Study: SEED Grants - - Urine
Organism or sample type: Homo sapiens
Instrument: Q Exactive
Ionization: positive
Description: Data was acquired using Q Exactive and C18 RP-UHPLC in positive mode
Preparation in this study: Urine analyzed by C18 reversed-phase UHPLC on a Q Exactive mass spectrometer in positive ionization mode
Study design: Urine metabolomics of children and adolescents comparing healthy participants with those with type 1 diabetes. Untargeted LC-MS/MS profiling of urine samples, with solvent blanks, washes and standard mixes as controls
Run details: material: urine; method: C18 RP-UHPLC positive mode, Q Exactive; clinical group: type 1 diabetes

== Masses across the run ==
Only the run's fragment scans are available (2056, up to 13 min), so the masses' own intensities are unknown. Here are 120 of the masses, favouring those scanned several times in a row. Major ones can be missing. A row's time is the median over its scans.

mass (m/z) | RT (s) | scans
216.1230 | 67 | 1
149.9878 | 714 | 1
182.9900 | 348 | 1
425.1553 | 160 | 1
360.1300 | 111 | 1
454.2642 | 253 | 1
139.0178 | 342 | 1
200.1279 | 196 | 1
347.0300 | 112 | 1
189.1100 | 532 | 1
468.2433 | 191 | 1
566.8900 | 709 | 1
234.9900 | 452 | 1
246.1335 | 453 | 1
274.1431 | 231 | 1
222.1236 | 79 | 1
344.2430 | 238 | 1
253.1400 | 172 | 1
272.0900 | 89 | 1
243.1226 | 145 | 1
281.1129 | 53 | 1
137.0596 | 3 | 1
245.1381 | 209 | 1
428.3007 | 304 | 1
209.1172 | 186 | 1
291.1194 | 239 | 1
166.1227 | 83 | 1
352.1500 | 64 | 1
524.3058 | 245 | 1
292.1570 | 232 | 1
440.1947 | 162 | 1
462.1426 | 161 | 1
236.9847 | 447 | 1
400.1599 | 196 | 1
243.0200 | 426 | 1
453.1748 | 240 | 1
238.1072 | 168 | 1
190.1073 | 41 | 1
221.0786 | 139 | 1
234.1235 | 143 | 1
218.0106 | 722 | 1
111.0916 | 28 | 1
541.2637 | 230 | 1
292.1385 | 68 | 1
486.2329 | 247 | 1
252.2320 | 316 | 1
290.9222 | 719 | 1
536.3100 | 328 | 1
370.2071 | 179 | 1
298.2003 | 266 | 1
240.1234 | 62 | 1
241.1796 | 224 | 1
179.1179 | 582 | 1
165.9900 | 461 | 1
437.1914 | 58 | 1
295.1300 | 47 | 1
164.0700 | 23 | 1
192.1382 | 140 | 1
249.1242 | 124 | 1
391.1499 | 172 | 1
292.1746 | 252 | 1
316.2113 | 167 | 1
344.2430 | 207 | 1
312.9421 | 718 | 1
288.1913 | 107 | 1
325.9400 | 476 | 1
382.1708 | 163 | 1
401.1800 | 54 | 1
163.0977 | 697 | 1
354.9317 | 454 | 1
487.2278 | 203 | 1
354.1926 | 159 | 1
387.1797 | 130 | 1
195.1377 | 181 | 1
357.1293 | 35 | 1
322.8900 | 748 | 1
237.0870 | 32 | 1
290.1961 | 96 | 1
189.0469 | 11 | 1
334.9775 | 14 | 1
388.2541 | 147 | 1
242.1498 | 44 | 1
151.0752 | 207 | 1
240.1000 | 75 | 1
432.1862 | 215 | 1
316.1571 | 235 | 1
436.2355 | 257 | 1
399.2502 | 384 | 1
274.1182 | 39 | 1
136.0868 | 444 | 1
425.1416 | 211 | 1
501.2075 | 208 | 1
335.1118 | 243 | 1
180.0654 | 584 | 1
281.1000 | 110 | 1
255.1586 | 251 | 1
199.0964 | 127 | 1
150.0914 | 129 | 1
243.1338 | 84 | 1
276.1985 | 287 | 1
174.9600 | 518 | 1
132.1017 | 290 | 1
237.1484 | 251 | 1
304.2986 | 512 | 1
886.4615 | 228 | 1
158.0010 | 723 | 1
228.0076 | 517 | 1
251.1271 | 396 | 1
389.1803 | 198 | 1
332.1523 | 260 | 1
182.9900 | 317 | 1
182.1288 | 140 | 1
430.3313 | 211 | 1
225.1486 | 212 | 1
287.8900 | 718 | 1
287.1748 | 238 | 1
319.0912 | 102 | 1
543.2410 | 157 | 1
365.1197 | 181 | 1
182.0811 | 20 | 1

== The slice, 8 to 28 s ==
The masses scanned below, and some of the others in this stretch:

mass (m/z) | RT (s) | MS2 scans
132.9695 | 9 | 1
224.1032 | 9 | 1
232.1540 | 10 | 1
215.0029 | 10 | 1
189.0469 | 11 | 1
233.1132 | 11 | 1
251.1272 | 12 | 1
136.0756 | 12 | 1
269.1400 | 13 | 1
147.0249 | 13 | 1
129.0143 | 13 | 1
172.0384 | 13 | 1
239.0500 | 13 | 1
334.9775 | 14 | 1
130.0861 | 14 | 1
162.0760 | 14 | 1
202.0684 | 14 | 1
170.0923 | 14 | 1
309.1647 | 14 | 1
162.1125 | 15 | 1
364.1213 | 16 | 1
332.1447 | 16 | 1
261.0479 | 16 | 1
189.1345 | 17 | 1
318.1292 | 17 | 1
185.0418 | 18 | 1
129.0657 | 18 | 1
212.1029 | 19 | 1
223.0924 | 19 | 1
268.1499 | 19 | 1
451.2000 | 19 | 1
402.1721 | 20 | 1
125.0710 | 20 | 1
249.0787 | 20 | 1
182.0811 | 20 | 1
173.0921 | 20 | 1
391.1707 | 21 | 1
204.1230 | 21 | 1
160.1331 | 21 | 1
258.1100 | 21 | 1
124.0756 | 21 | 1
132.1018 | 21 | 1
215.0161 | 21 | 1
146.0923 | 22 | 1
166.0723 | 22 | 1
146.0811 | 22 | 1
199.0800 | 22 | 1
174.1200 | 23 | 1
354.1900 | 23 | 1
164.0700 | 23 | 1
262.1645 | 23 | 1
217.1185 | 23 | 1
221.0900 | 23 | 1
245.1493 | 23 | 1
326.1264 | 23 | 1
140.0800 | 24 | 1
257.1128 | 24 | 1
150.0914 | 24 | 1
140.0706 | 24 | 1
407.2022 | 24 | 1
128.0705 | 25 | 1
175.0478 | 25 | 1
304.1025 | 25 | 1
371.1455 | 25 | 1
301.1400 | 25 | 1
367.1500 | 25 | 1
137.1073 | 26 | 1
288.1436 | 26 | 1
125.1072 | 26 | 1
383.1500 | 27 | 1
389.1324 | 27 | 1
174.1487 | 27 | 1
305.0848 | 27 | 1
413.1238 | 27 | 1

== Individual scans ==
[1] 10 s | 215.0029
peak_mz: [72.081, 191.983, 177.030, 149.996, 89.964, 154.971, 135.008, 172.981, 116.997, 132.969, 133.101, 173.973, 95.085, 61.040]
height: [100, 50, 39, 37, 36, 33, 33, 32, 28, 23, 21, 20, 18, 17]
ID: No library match. No confident formula.

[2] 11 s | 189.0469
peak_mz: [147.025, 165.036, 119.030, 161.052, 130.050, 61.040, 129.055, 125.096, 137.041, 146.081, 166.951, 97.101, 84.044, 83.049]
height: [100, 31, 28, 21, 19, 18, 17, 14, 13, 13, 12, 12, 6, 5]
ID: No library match. No confident formula. Precursor loses CO to 161.052. Small ions: 130.050 C5H8NO3+, 129.055 C6H9O3+.

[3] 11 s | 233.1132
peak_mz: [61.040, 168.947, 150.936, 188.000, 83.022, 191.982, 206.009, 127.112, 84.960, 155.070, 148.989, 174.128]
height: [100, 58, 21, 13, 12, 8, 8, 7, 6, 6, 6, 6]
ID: Tentative composition C9H17N2O5+. This scan alone may not settle the call.

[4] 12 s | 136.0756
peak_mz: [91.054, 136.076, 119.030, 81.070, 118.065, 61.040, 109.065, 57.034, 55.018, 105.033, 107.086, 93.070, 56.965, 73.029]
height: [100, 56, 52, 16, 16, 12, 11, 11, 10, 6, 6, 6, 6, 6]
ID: The ion is C8H10NO+. (p = 0.99).
Annotated peaks: 136.076 = precursor | 118.065 = C8H8N+ | 109.065 = C7H9O+ | 105.033 = C7H5O+ | 93.070 = C7H9+ | 91.054 = C7H7+ | 81.070 = C6H9+ | 57.034 = C3H5O+ | 55.018 = C3H3O+

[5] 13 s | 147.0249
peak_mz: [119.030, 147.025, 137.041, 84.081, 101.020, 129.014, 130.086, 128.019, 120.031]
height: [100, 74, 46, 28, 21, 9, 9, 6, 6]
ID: Probably not a sample metabolite as such: magnesium adduct ion, MgC2H7N2O4+. (p = 0.55)

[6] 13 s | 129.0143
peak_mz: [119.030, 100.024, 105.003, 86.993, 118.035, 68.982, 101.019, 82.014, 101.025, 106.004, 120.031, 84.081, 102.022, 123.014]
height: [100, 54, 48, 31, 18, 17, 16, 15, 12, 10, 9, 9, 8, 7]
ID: Probably not a sample metabolite as such: magnesium adduct ion, MgC2H5N2O3+. (p = 0.80)

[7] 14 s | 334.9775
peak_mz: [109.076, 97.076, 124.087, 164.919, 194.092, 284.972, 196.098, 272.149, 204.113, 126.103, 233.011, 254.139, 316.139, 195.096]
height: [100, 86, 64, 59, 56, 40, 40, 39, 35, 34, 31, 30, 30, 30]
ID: Reads as inorganic or metal-containing ion. This scan alone may not settle the call. (p = 0.68)

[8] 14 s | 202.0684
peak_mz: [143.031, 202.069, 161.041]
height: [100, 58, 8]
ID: Tentatively Glucosamine, NC1C(O)OC(CO)C(O)C1O (C6H13NO5, [M+Na]+). (p = 0.61).
Annotated peaks: 202.069 = precursor | 143.031 = C4H8NaO4+
Ranked candidates for C6H13NO5 [M+Na]+: Glucosamine, NC1C(O)OC(CO)C(O)C1O: 0.61 | 2-amino-3,4,5,6-tetrahydroxyhexanal, NC(C=O)C(O)C(O)C(O)CO: 0.05 | 6-iminohexane-1,2,3,4,5-pentol, N=CC(O)C(O)C(O)C(O)CO: 0.04 | other: 0.30

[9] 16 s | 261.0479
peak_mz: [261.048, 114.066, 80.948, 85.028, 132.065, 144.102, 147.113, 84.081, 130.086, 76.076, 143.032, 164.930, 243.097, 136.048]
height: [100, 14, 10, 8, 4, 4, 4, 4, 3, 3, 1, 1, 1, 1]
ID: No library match. No confident formula. Small ions: 114.066 C4H8N3O+, 85.028 C4H5O2+, 76.076 C3H10NO+.

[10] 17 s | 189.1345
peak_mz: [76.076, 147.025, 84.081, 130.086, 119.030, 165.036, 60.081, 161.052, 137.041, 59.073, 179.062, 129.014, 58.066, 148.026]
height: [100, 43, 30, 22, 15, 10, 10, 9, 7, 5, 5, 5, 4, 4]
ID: Tentative composition C7H17N4O2+. (p = 0.79).
Annotated peaks: 130.086 = C6H12NO2+ | 84.081 = C5H10N+ | 76.076 = C3H10NO+ | 60.081 = C3H10N+ | 58.066 = C3H8N+

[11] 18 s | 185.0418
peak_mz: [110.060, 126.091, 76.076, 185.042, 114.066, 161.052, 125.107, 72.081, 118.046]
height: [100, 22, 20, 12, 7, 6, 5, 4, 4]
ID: Tentative composition C6H10NaO5+. This scan alone may not settle the call. Some main peaks are unassigned, so the spectrum may be mixed.

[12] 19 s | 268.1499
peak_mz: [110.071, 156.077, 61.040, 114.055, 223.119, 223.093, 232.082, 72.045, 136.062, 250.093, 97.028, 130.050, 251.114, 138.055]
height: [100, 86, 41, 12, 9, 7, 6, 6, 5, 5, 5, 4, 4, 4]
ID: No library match. Ranked ion formulas (unconfirmed): C9H22N3O6+, score 0.43. Small ions: 136.062 C5H6N5+, 114.055 C5H8NO2+, 72.045 C3H6NO+.

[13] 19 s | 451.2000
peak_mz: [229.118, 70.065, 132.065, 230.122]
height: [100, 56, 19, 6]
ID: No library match. Ranked ion formulas (unconfirmed): C21H31N4O5S+, score 0.33. Small ions: 132.065 C5H10NO3+, 70.065 C4H8N+. Possible markers: 70.065 (proline immonium).

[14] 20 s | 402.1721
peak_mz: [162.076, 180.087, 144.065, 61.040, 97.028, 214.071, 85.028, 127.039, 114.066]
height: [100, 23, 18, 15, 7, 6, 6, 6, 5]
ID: Ion C13H28N3O11+, likely [M+NH4]+ of C13H24N2O11; structure open. (p = 0.84).
Annotated peaks: 214.071 = C9H12NO5+ | 180.087 = C6H14NO5+ | 162.076 = C6H12NO4+ | 144.065 = C6H10NO3+ | 127.039 = C6H7O3+ | 114.066 = C4H8N3O+ | 97.028 = C5H5O2+ | 85.028 = C4H5O2+
Ranked candidates for C13H24N2O11 [M+NH4]+: NC(=O)NC1OC(CO)C(OC2OC(CO)C(O)C(O)C2O)C(O)C1O: 0.16 | 1,3-bis[3,4,5-trihydroxy-6-(hydroxymethyl)oxan-2-yl]urea, O=C(NC1OC(CO)C(O)C(O)C1O)NC1OC(CO)C(O)C(O)C1O: 0.07 | other: 0.77

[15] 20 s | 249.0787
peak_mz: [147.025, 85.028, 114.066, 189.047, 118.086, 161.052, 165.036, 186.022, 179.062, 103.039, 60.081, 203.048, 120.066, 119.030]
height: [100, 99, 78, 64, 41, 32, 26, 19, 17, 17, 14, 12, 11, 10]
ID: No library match. No confident formula. Small ions: 103.039 C4H7O3+, 85.028 C4H5O2+. Possible markers: 85.028 (the acylcarnitine marker).

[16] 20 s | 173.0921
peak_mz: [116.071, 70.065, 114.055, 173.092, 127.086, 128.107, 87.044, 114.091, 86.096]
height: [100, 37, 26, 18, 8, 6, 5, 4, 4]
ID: Tentatively Glycyl-L-proline, NCC(=O)N1CCCC1C(=O)O or a related isomer (C7H12N2O3, [M+H]+). (p = 0.65). Class: Carboxylic acids and derivatives.
Annotated peaks: 173.092 = precursor | 127.086 = C6H11N2O+ | 116.071 = C5H10NO2+ | 114.091 = C6H12NO+ | 114.055 = C5H8NO2+ | 87.044 = C4H7O2+ | 86.096 = C5H12N+ | 70.065 = C4H8N+

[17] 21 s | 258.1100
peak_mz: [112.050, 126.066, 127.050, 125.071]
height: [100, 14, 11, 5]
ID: Tentative composition C8H21NO6P+. This scan alone may not settle the call.

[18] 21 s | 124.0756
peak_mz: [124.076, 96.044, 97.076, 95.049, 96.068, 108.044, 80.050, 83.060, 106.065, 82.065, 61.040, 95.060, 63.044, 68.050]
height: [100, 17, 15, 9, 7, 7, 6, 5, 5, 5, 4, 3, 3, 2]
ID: Ion C7H10NO+, likely [M+H]+ of C7H9NO; structure open. (p = 0.77).
Annotated peaks: 124.076 = precursor | 108.044 = C6H6NO+ | 106.065 = C7H8N+ | 96.044 = C5H6NO+ | 95.049 = C6H7O+ | 82.065 = C5H8N+ | 80.050 = C5H6N+ | 68.050 = C4H6N+

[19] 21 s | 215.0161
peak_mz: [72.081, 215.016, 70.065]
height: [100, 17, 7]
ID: Tentative composition C6H8NaO7+. This spectrum alone may not be enough to confirm it. Some main peaks are unassigned, so the spectrum may be mixed.

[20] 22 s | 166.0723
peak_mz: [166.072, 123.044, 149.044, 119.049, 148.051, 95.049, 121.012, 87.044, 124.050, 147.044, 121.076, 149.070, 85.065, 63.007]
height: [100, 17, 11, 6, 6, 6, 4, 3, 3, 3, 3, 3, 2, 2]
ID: Tentative composition C6H8N5O+. This spectrum alone may not be enough to confirm it.

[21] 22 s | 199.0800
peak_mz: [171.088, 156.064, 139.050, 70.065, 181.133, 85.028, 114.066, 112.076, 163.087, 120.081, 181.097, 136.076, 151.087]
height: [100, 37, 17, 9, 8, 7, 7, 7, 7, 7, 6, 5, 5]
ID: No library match. No confident formula. Small ions: 114.066 C4H8N3O+, 85.028 C4H5O2+.

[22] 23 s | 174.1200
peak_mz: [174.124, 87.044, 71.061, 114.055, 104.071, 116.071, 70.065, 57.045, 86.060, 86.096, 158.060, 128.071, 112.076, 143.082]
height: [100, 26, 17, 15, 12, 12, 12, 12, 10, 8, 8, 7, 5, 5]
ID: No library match. No confident formula.

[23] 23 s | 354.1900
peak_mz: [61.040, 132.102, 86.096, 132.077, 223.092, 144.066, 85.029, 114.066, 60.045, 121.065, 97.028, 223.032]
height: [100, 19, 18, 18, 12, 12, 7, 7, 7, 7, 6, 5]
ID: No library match. No confident formula. Small ions: 144.066 C6H10NO3+, 132.102 C6H14NO2+, 121.065 C8H9O+, 114.066 C4H8N3O+, 97.028 C5H5O2+, 86.096 C5H12N+, 85.029 C4H5O2+, 60.045 C2H6NO+. Possible markers: 86.096 (leucine or isoleucine immonium).

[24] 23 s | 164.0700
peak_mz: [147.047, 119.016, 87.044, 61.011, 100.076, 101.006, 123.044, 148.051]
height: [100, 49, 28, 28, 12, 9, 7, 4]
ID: Tentative composition C9H10NO2+. This scan alone may not settle the call.

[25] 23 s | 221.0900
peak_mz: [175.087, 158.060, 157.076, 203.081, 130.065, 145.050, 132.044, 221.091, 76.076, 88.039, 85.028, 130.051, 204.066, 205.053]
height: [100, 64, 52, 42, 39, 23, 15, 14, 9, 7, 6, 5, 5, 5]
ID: Ion C11H13N2O3+, likely [M+H]+ of C11H12N2O3; structure open. (p = 0.79).
Annotated peaks: 221.091 = precursor | 204.066 = C11H10NO3+ | 203.081 = C11H11N2O2+ | 175.087 = C10H11N2O+ | 158.060 = C10H8NO+ | 157.076 = C10H9N2+ | 132.044 = C8H6NO+ | 130.065 = C9H8N+ | 130.051 = C5H8NO3+ | 88.039 = C3H6NO2+ | 85.028 = C4H5O2+

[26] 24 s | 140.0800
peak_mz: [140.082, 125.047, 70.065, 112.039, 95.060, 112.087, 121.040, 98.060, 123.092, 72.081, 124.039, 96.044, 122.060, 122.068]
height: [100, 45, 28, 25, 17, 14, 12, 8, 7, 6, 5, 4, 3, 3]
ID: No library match. No confident formula. Small ions: 112.087 C5H10N3+, 98.060 C5H8NO+, 96.044 C5H6NO+, 95.060 C5H7N2+, 72.081 C4H10N+, 70.065 C4H8N+. Possible markers: 70.065 (proline immonium).

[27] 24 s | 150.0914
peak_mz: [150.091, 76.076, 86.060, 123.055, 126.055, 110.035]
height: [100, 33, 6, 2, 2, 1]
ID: Ion C9H12NO+, likely [M+H]+ of C9H11NO; structure open.

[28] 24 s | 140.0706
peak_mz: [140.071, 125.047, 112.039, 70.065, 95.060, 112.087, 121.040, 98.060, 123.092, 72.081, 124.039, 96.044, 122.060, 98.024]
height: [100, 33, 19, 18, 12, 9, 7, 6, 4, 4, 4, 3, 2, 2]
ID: Ion C7H10NO2+, likely [M+H]+ of C7H9NO2; structure open. (p = 0.86).
Annotated peaks: 140.071 = precursor | 125.047 = C6H7NO2+• | 124.039 = C6H6NO2+ | 122.060 = C7H8NO+ | 112.039 = C5H6NO2+ | 98.060 = C5H8NO+ | 98.024 = C4H4NO2+ | 96.044 = C5H6NO+ | 70.065 = C4H8N+

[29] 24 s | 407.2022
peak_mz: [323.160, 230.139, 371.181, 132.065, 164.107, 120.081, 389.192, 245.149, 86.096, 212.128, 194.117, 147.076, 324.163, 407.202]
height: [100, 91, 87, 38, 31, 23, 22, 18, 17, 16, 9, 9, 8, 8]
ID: Ion C17H31N2O9+, likely [M+H]+ of C17H30N2O9; structure open. (p = 0.97). Class: Carboxylic acids and derivatives.
Annotated peaks: 407.202 = precursor | 389.192 = C17H29N2O8+ | 371.181 = C17H27N2O7+ | 323.160 = C16H23N2O5+ | 245.149 = C11H21N2O4+ | 230.139 = C11H20NO4+ | 212.128 = C11H18NO3+ | 194.117 = C11H16NO2+ | 164.107 = C10H14NO+ | 147.076 = C5H11N2O3+ | 132.065 = C5H10NO3+ | 120.081 = C8H10N+ | 86.096 = C5H12N+

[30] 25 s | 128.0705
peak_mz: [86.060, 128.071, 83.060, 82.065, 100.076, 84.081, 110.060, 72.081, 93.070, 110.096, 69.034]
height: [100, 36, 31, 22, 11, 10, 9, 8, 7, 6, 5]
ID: The ion is C6H10NO2+. (p = 0.91).
Annotated peaks: 128.071 = precursor | 110.060 = C6H8NO+ | 100.076 = C5H10NO+ | 86.060 = C4H8NO+ | 84.081 = C5H10N+ | 82.065 = C5H8N+ | 72.081 = C4H10N+ | 69.034 = C4H5O+

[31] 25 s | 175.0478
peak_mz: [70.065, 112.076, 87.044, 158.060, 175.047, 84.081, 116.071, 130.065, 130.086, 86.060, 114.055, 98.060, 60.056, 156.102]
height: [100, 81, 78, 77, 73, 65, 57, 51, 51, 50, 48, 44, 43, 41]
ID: Tentative composition C7H8N2NaO2+. This ion alone may not settle the call.

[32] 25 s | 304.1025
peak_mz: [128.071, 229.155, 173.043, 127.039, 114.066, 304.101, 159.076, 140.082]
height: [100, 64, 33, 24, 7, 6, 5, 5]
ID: Tentative composition C12H18NO8+. (p = 0.71).
Annotated peaks: 304.101 = precursor | 128.071 = C6H10NO2+ | 127.039 = C6H7O3+

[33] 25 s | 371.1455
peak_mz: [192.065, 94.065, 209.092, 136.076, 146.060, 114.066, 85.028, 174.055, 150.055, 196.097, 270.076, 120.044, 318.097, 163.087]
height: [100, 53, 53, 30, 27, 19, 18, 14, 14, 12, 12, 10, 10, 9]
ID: Tentatively NC(CC(=O)c1ccccc1NC1OC(CO)C(O)C(O)C1O)C(=O)O (C16H22N2O8, [M+H]+). (p = 0.62). Class: Organooxygen compounds.
Annotated peaks: 318.097 = C16H16NO6+ | 270.076 = C15H12NO4+ | 209.092 = C10H13N2O3+ | 196.097 = C10H14NO3+ | 192.065 = C10H10NO3+ | 174.055 = C10H8NO2+ | 163.087 = C9H11N2O+ | 150.055 = C8H8NO2+ | 146.060 = C9H8NO+ | 136.076 = C8H10NO+ | 120.044 = C7H6NO+ | 94.065 = C6H8N+ | 85.028 = C4H5O2+
Ranked candidates for C16H22N2O8 [M+H]+: NC(CC(=O)c1ccccc1NC1OC(CO)C(O)C(O)C1O)C(=O)O: 0.62 | other: 0.38

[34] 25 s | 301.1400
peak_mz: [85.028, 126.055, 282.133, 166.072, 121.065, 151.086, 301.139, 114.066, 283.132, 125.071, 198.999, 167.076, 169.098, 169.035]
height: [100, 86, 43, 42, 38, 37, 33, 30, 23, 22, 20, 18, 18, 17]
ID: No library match. No confident formula. Precursor loses C5H8O4 to 169.098. Small ions: 169.098 C8H13N2O2+, 166.072 C6H8N5O+, 151.086 C8H11N2O+, 126.055 C6H8NO2+, 125.071 C6H9N2O+, 121.065 C8H9O+, 114.066 C4H8N3O+, 85.028 C4H5O2+.

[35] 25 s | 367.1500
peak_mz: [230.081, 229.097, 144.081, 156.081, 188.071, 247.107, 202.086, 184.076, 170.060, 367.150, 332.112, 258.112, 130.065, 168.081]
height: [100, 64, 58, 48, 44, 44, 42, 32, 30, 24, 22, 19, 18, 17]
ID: Level 4: C17H22N2O7 | [M+H]+.
Annotated peaks: 367.150 = precursor | 332.112 = C17H18NO6+ | 258.112 = C15H16NO3+ | 247.107 = C13H15N2O3+ | 230.081 = C13H12NO3+ | 229.097 = C13H13N2O2+ | 202.086 = C12H12NO2+ | 188.071 = C11H10NO2+ | 184.076 = C12H10NO+ | 170.060 = C11H8NO+ | 168.081 = C12H10N+ | 156.081 = C11H10N+ | 144.081 = C10H10N+ | 130.065 = C9H8N+

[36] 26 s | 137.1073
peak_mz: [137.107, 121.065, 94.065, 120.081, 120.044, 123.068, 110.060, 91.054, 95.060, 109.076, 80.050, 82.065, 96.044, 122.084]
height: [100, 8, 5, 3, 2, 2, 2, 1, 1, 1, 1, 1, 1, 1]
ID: The ion is C8H13N2+.

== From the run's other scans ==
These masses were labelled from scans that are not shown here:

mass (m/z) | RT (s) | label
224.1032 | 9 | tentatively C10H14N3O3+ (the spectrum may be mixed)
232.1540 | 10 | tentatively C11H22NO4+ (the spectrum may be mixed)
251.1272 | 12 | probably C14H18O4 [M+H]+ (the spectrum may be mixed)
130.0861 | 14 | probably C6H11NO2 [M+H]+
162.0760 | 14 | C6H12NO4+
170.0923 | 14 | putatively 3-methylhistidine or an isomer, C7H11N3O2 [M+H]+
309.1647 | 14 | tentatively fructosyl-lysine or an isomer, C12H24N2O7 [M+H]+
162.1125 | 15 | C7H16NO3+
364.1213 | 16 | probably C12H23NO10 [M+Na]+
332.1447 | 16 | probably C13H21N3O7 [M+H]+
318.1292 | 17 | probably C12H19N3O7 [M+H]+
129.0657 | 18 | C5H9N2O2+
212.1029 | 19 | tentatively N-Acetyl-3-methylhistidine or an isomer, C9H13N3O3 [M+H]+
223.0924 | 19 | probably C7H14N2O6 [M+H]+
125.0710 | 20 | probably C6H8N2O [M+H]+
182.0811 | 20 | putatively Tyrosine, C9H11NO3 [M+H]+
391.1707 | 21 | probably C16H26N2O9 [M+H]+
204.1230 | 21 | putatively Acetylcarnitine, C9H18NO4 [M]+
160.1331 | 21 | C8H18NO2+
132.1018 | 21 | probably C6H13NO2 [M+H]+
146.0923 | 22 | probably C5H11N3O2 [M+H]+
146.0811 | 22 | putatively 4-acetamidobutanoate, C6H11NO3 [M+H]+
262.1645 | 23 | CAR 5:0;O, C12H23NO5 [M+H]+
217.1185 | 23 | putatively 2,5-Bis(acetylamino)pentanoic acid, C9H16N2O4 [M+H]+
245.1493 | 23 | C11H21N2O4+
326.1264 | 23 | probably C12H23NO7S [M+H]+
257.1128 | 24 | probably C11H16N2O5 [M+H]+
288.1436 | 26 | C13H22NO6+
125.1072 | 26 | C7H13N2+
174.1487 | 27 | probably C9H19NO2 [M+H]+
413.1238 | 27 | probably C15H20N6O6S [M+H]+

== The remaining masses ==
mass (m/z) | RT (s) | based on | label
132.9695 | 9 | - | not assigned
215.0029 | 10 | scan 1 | not assigned
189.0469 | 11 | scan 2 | not assigned
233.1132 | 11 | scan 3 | tentatively C9H17N2O5+
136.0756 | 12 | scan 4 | C8H10NO+
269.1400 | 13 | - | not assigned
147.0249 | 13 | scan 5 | probably a magnesium adduct ion
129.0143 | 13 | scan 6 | probably a magnesium adduct ion
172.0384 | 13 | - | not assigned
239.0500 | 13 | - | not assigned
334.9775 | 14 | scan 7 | probably an inorganic or metal-containing ion
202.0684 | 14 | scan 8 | tentatively Glucosamine, C6H13NO5 [M+Na]+
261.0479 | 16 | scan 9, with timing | probably [M+K]+ of the molecule that gives 223.0924 (C7H14N2O6)
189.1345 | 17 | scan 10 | tentatively C7H17N4O2+
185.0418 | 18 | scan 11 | tentatively C6H10NaO5+ (the spectrum may be mixed)
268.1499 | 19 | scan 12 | not assigned
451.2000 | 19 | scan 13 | not assigned
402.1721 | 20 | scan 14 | probably C13H24N2O11 [M+NH4]+
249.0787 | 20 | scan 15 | not assigned
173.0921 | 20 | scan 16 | tentatively Glycyl-L-proline or an isomer, C7H12N2O3 [M+H]+
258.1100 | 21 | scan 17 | tentatively C8H21NO6P+
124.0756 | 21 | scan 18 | probably C7H9NO [M+H]+
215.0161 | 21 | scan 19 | tentatively C6H8NaO7+ (the spectrum may be mixed)
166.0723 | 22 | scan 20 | tentatively C6H8N5O+
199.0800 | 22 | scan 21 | not assigned
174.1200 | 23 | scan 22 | not assigned
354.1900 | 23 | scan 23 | not assigned
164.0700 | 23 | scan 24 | tentatively C9H10NO2+
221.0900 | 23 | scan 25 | probably C11H12N2O3 [M+H]+
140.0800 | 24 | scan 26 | not assigned
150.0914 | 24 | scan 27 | probably C9H11NO [M+H]+
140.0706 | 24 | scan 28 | probably C7H9NO2 [M+H]+
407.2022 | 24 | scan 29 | probably C17H30N2O9 [M+H]+
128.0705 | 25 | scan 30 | C6H10NO2+
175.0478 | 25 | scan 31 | tentatively C7H8N2NaO2+
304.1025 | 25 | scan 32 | tentatively C12H18NO8+
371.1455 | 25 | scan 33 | tentatively NC(CC(=O)c1ccccc1NC1OC(CO)C(O)C(O)C1O)C(=O)O, C16H22N2O8 [M+H]+
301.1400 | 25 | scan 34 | not assigned
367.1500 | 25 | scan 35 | probably C17H22N2O7 [M+H]+
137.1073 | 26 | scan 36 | probably C8H13N2+
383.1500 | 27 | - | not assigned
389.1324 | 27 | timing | probably [M+Na]+ of the molecule that gives 367.1500 (C17H22N2O7)
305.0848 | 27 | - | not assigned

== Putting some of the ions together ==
- At 19 s, 2 masses probably come from one molecule, C7H14N2O6: 223.0924 [M+H]+ and 261.0479 [M+K]+.
- At 25 s, 2 masses probably come from one molecule, C17H22N2O7: 367.1500 [M+H]+ and 389.1324 [M+Na]+.